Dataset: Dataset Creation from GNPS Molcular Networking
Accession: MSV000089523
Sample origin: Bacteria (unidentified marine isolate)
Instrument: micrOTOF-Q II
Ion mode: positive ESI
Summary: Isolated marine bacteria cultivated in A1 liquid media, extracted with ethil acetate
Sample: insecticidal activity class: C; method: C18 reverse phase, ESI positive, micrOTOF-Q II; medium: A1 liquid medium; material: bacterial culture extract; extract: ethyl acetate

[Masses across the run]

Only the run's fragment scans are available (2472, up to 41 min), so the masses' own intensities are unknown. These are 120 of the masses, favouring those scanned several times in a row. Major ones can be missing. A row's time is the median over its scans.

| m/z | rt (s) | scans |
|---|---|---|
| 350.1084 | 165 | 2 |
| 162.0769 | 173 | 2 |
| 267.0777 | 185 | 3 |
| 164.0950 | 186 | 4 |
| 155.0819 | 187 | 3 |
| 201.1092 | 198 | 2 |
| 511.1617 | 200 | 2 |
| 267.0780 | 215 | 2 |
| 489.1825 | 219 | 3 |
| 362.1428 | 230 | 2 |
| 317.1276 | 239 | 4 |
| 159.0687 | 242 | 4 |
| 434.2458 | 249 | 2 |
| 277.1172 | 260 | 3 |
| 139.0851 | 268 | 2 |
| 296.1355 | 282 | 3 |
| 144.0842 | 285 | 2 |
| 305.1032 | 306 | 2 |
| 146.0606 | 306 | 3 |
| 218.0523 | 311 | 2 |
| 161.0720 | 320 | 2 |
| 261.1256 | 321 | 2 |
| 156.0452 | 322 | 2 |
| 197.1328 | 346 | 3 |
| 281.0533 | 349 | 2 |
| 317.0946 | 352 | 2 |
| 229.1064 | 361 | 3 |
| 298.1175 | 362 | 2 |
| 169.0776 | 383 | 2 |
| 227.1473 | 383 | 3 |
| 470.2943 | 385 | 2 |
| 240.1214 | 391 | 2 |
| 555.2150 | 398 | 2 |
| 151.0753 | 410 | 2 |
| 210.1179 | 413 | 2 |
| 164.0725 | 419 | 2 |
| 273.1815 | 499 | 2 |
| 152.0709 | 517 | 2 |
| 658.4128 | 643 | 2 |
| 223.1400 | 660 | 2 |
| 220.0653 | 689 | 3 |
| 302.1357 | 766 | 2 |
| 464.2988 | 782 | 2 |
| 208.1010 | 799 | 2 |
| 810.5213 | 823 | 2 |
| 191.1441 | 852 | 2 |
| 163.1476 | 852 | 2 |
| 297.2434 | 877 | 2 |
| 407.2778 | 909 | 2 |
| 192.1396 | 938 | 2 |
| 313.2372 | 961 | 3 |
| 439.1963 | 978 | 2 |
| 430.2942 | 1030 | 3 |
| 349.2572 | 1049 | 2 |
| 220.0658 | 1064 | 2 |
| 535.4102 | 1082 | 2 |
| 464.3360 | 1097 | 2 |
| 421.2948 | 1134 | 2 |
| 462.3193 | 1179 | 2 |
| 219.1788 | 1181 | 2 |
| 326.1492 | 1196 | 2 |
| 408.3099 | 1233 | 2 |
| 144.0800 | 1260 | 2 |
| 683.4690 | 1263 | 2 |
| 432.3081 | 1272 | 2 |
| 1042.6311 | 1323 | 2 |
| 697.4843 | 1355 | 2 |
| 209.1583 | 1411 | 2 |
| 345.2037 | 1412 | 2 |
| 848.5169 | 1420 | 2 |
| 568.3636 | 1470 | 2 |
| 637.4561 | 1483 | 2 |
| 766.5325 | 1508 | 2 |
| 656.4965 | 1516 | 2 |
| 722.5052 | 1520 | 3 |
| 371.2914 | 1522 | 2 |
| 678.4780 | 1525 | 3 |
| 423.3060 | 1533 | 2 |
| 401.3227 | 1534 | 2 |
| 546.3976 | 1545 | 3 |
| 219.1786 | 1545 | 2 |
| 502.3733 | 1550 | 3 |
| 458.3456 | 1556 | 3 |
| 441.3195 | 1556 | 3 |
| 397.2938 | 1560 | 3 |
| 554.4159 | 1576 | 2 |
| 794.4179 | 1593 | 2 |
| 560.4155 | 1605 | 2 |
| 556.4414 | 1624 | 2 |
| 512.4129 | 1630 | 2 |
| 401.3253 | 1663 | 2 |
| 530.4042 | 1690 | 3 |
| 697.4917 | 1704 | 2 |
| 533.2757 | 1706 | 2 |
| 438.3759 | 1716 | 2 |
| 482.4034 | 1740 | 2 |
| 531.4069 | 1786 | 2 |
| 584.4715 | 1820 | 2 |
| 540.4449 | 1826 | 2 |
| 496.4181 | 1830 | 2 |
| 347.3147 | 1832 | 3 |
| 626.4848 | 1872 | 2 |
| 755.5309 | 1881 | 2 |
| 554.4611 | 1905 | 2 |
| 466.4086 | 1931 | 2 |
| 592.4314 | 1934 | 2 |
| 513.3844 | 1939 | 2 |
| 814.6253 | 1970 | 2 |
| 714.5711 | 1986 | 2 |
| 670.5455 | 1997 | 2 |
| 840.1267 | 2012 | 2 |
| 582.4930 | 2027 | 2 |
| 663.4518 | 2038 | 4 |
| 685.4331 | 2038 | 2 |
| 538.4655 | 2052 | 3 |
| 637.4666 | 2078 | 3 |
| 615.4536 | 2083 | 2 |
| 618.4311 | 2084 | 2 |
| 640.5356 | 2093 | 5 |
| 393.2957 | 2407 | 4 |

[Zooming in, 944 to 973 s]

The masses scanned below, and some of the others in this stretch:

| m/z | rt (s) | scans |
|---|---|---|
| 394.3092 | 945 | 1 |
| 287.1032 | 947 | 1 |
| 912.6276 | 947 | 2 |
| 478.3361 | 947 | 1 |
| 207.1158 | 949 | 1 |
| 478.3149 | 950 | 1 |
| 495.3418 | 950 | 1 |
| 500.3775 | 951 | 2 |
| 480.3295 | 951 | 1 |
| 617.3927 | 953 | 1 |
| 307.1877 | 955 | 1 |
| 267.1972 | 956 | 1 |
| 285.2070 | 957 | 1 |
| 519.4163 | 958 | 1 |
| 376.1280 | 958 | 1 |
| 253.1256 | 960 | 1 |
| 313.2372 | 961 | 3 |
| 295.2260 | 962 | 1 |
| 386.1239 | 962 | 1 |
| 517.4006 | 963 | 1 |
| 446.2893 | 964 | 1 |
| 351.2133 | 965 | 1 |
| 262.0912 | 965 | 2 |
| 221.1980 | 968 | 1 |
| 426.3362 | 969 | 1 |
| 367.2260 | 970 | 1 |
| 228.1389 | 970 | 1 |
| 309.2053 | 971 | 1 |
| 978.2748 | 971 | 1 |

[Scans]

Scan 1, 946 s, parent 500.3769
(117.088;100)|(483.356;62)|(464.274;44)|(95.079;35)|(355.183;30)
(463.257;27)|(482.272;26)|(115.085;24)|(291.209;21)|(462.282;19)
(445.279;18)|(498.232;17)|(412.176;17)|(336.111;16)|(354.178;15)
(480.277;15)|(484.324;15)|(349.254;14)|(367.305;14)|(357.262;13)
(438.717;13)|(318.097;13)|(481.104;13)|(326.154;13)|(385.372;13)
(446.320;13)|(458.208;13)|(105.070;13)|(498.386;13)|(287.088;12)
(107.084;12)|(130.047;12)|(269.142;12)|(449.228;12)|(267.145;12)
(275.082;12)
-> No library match. Formula: undetermined. Low-mass fragments fit 115.085 C5H11N2O+, 105.070 C8H9+.

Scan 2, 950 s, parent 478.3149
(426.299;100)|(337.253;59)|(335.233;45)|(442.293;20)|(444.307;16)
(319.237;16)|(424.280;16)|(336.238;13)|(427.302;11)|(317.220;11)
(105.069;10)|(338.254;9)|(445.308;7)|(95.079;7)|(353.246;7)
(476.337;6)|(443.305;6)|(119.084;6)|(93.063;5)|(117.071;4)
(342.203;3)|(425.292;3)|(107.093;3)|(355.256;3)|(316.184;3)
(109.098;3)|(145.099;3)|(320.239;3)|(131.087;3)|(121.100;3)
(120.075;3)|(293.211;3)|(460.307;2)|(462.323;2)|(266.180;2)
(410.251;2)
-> Ion formula probably C27H44NO6+. Confidence 0.86.
Annotated peaks: 442.293: C27H40NO4+ (loss of 2 H2O); 424.280: C27H38NO3+ (loss of 3 H2O); 353.246: C24H33O2+; 337.253: C24H33O+; 335.233: C24H31O+; 119.084: C9H11+; 117.071: C9H9+; 105.069: C8H9+

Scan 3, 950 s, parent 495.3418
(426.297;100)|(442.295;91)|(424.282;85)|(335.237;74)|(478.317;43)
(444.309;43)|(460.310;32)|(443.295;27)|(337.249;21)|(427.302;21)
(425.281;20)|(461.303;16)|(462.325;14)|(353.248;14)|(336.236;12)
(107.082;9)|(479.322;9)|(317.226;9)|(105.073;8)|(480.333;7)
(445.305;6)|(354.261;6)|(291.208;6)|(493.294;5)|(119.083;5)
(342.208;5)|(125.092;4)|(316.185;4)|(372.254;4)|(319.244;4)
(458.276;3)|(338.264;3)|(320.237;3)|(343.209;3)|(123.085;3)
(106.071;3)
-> Ion formula probably C27H47N2O6+. Confidence 0.62.
Annotated peaks: 478.317: C27H44NO6+ (loss of NH3); 461.303: C26H41N2O5+; 445.305: C26H41N2O4+; 442.295: C27H40NO4+ (loss of 2 H2O + NH3); 425.281: C26H37N2O3+; 424.282: C27H38NO3+; 354.261: C20H36NO4+; 353.248: C24H33O2+; 336.236: C16H34NO6+; 317.226: C24H29+; 291.208: C17H27N2O2+; 119.083: C9H11+; 107.082: C3H11N2O2+

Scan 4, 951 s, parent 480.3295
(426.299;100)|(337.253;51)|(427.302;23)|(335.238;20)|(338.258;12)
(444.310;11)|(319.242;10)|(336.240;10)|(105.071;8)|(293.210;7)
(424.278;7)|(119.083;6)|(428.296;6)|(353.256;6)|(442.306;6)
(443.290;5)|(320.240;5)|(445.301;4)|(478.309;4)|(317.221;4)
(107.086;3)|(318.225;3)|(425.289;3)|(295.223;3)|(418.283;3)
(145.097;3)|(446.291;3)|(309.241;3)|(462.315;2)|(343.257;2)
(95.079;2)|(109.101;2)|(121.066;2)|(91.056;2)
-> Likely formula C27H45NO6 ([M+H]+, ion C27H46NO6+). Confidence 0.94. Likely class: Steroids and steroid derivatives.
Annotated peaks: 444.310: C27H42NO4+ (loss of 2 H2O); 428.296: C23H42NO6+ (loss of C4H4); 426.299: C27H40NO3+ (loss of 3 H2O); 320.240: C16H34NO5+; 319.242: C24H31+; 293.210: C18H29O3+; 119.083: C9H11+; 105.071: C8H9+

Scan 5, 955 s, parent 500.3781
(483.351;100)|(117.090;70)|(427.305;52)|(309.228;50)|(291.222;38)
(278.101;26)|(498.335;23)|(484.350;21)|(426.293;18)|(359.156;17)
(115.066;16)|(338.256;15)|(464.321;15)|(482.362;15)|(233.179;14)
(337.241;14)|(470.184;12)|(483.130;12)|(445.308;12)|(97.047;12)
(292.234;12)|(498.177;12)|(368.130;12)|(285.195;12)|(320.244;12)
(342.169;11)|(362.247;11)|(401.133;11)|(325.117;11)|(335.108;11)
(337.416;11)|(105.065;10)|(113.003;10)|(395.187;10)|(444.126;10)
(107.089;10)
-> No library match. Formula: undetermined. Losses from the precursor: NH3 to 483.351, H2O to 482.362.

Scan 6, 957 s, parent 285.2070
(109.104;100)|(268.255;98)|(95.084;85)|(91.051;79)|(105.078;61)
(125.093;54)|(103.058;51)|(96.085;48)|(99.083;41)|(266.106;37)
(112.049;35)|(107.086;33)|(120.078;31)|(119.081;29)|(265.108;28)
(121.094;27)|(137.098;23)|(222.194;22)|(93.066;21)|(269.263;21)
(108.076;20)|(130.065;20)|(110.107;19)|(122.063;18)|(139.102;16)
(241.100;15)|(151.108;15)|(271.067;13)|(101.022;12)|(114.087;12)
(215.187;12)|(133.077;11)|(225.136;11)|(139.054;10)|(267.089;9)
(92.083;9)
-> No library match. Formula: undetermined. Low-mass fragments fit 130.065 C9H8N+, 107.086 C8H11+. Commonly read as 130.065 (indole methylene), though other structures fit.

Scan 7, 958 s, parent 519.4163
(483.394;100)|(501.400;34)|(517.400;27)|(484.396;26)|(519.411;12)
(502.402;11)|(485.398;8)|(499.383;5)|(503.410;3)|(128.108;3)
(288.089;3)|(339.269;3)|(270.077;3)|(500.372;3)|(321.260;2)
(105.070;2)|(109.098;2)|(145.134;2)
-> Likely formula C31H54N2O4 ([M+H]+, ion C31H55N2O4+). Confidence 0.94. Likely class: Steroids and steroid derivatives.
Annotated peaks: 519.411: C31H55N2O4+ precursor; 501.400: C31H53N2O3+ (loss of H2O); 483.394: C31H51N2O2+ (loss of 2 H2O)
Ranked candidates for C31H54N2O4 [M+H]+: CC(=O)NCCCCCNC(=O)CCC(C)C1CCC2C3CCC4CC(O)CCC4(C)C3CC(O)C12C (in silico): 0.16; none of these: 0.84

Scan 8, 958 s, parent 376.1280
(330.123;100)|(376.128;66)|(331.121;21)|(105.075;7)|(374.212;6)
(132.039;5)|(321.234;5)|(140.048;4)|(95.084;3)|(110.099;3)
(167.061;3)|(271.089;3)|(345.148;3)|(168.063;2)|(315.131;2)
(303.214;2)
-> Likely formula C21H17N3O4 ([M+H]+, ion C21H18N3O4+). Confidence 0.94.
Annotated peaks: 376.128: C21H18N3O4+ precursor; 330.123: C20H16N3O2+ (loss of CH2O2); 132.039: C3H6N3O3+
Ranked candidates for C21H17N3O4 [M+H]+: O=C(NC(Cc1ccc(O)cc1)C(=O)O)c1cc2c(cn1)[nH]c1ccccc12: 0.17; O=C(NC(Cc1ccc(O)cc1)C(=O)O)c1nccc2c1[nH]c1ccccc12 (in silico): 0.10; none of these: 0.73

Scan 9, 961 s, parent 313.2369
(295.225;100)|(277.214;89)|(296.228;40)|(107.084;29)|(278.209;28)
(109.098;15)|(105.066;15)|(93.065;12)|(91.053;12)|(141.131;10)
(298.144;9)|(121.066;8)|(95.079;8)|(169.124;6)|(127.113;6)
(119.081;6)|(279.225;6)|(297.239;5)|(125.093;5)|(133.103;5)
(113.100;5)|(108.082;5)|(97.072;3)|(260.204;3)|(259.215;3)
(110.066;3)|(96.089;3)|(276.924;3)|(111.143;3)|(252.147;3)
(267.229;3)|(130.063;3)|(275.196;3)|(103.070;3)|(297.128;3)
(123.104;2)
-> Likely formula C18H32O4 ([M+H]+, ion C18H33O4+). Confidence 0.92.
Annotated peaks: 295.225: C18H31O3+ (loss of H2O); 277.214: C18H29O2+ (loss of 2 H2O); 127.113: C8H15O+; 121.066: C8H9O+; 107.084: C8H11+; 91.053: C7H7+

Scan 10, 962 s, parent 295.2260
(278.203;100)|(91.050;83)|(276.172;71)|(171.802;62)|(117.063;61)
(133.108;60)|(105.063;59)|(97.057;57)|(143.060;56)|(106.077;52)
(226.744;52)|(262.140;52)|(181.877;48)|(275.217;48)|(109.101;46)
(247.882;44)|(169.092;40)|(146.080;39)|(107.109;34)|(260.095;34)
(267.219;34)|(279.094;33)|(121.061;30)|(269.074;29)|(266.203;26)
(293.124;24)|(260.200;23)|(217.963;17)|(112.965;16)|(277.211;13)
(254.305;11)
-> Ion formula probably C18H31O3+. This ion alone may not settle the call. Much of the strong signal is not assigned to this ion.

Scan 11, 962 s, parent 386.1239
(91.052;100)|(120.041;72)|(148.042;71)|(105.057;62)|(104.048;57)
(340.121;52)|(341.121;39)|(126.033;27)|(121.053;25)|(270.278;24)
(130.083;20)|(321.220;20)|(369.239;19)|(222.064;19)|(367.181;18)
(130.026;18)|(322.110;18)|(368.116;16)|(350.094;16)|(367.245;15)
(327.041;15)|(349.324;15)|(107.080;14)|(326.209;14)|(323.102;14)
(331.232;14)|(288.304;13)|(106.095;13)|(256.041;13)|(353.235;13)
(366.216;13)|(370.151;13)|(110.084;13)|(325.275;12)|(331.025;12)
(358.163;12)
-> Ion formula probably C20H20NO7+.

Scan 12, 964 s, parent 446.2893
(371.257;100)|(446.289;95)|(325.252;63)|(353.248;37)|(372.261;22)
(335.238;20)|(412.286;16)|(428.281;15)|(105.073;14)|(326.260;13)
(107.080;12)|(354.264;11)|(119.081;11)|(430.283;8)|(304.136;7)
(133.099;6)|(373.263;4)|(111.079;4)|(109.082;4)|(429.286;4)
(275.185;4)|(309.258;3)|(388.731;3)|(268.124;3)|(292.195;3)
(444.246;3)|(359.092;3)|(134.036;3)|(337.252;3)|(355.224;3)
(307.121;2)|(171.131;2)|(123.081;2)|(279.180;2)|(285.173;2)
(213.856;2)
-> Likely formula C26H39NO5 ([M+H]+, ion C26H40NO5+). Confidence 0.82.
Annotated peaks: 446.289: C26H40NO5+ precursor; 428.281: C26H38NO4+ (loss of H2O); 371.257: C24H35O3+ (loss of C2H5NO2); 354.264: C20H36NO4+ (loss of C6H4O); 353.248: C24H33O2+ (loss of C2H7NO3); 335.238: C24H31O+; 325.252: C23H33O+; 111.079: C7H11O+

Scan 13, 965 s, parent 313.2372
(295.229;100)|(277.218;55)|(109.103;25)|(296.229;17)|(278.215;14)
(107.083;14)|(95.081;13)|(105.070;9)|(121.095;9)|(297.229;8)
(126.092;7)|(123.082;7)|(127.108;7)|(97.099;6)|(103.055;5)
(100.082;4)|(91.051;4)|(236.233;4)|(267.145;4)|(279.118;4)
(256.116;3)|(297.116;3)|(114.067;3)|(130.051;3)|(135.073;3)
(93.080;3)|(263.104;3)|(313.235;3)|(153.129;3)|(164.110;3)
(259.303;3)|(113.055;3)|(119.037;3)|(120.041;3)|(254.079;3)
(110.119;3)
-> Likely formula C18H32O4 ([M+H]+, ion C18H33O4+). Confidence 0.88.
Annotated peaks: 313.235: C18H33O4+ precursor; 295.229: C18H31O3+ (loss of H2O); 277.218: C18H29O2+ (loss of 2 H2O); 123.082: C8H11O+; 105.070: C8H9+; 103.055: C8H7+

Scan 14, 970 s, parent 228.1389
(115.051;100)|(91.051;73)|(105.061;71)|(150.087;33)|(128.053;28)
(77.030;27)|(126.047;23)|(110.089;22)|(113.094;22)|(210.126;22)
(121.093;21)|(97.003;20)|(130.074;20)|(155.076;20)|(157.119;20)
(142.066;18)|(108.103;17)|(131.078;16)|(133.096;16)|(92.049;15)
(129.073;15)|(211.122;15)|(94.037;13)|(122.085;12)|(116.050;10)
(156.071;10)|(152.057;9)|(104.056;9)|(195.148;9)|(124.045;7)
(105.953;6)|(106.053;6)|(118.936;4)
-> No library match. Formula: undetermined. Losses from the precursor: H2O to 210.126. Low-mass fragments fit 92.049 C6H6N+.

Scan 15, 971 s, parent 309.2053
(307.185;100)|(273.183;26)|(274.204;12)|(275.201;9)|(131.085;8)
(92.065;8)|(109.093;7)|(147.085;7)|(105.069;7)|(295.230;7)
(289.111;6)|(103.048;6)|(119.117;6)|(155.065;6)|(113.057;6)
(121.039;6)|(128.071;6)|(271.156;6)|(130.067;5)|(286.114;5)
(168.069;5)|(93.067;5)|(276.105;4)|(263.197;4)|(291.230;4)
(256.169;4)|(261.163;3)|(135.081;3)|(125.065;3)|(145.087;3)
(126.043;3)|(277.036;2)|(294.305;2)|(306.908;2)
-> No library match. Formula: undetermined. Losses from the precursor: 2 H2O to 273.183. Low-mass fragments fit 119.117 C5H15N2O+.

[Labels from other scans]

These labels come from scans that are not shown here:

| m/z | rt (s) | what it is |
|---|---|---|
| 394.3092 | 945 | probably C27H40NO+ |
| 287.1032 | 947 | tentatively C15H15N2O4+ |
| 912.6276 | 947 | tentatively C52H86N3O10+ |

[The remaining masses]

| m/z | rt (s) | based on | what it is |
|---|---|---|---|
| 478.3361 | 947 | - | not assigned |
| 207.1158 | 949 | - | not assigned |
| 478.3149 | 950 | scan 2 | tentatively C27H44NO6+ |
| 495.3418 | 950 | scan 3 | tentatively C27H47N2O6+ |
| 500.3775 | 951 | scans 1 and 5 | not assigned |
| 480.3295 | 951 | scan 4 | probably C27H45NO6 [M+H]+ |
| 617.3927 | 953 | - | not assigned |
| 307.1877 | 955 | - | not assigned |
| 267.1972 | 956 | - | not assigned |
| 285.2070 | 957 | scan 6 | not assigned |
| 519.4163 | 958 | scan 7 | probably C31H54N2O4 [M+H]+ |
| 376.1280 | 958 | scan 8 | probably C21H17N3O4 [M+H]+ |
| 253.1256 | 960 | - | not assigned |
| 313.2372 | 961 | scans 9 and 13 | probably C18H32O4 [M+H]+ |
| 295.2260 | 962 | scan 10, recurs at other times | tentatively C18H31O3+ (the spectrum may be mixed) (perhaps background, or a peak's tail) |
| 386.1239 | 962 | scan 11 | tentatively C20H20NO7+ |
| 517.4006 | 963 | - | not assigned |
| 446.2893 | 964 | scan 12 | probably C26H39NO5 [M+H]+ |
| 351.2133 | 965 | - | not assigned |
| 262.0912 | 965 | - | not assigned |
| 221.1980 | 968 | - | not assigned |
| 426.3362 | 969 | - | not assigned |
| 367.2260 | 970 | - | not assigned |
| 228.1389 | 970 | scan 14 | not assigned |
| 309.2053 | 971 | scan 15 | not assigned |
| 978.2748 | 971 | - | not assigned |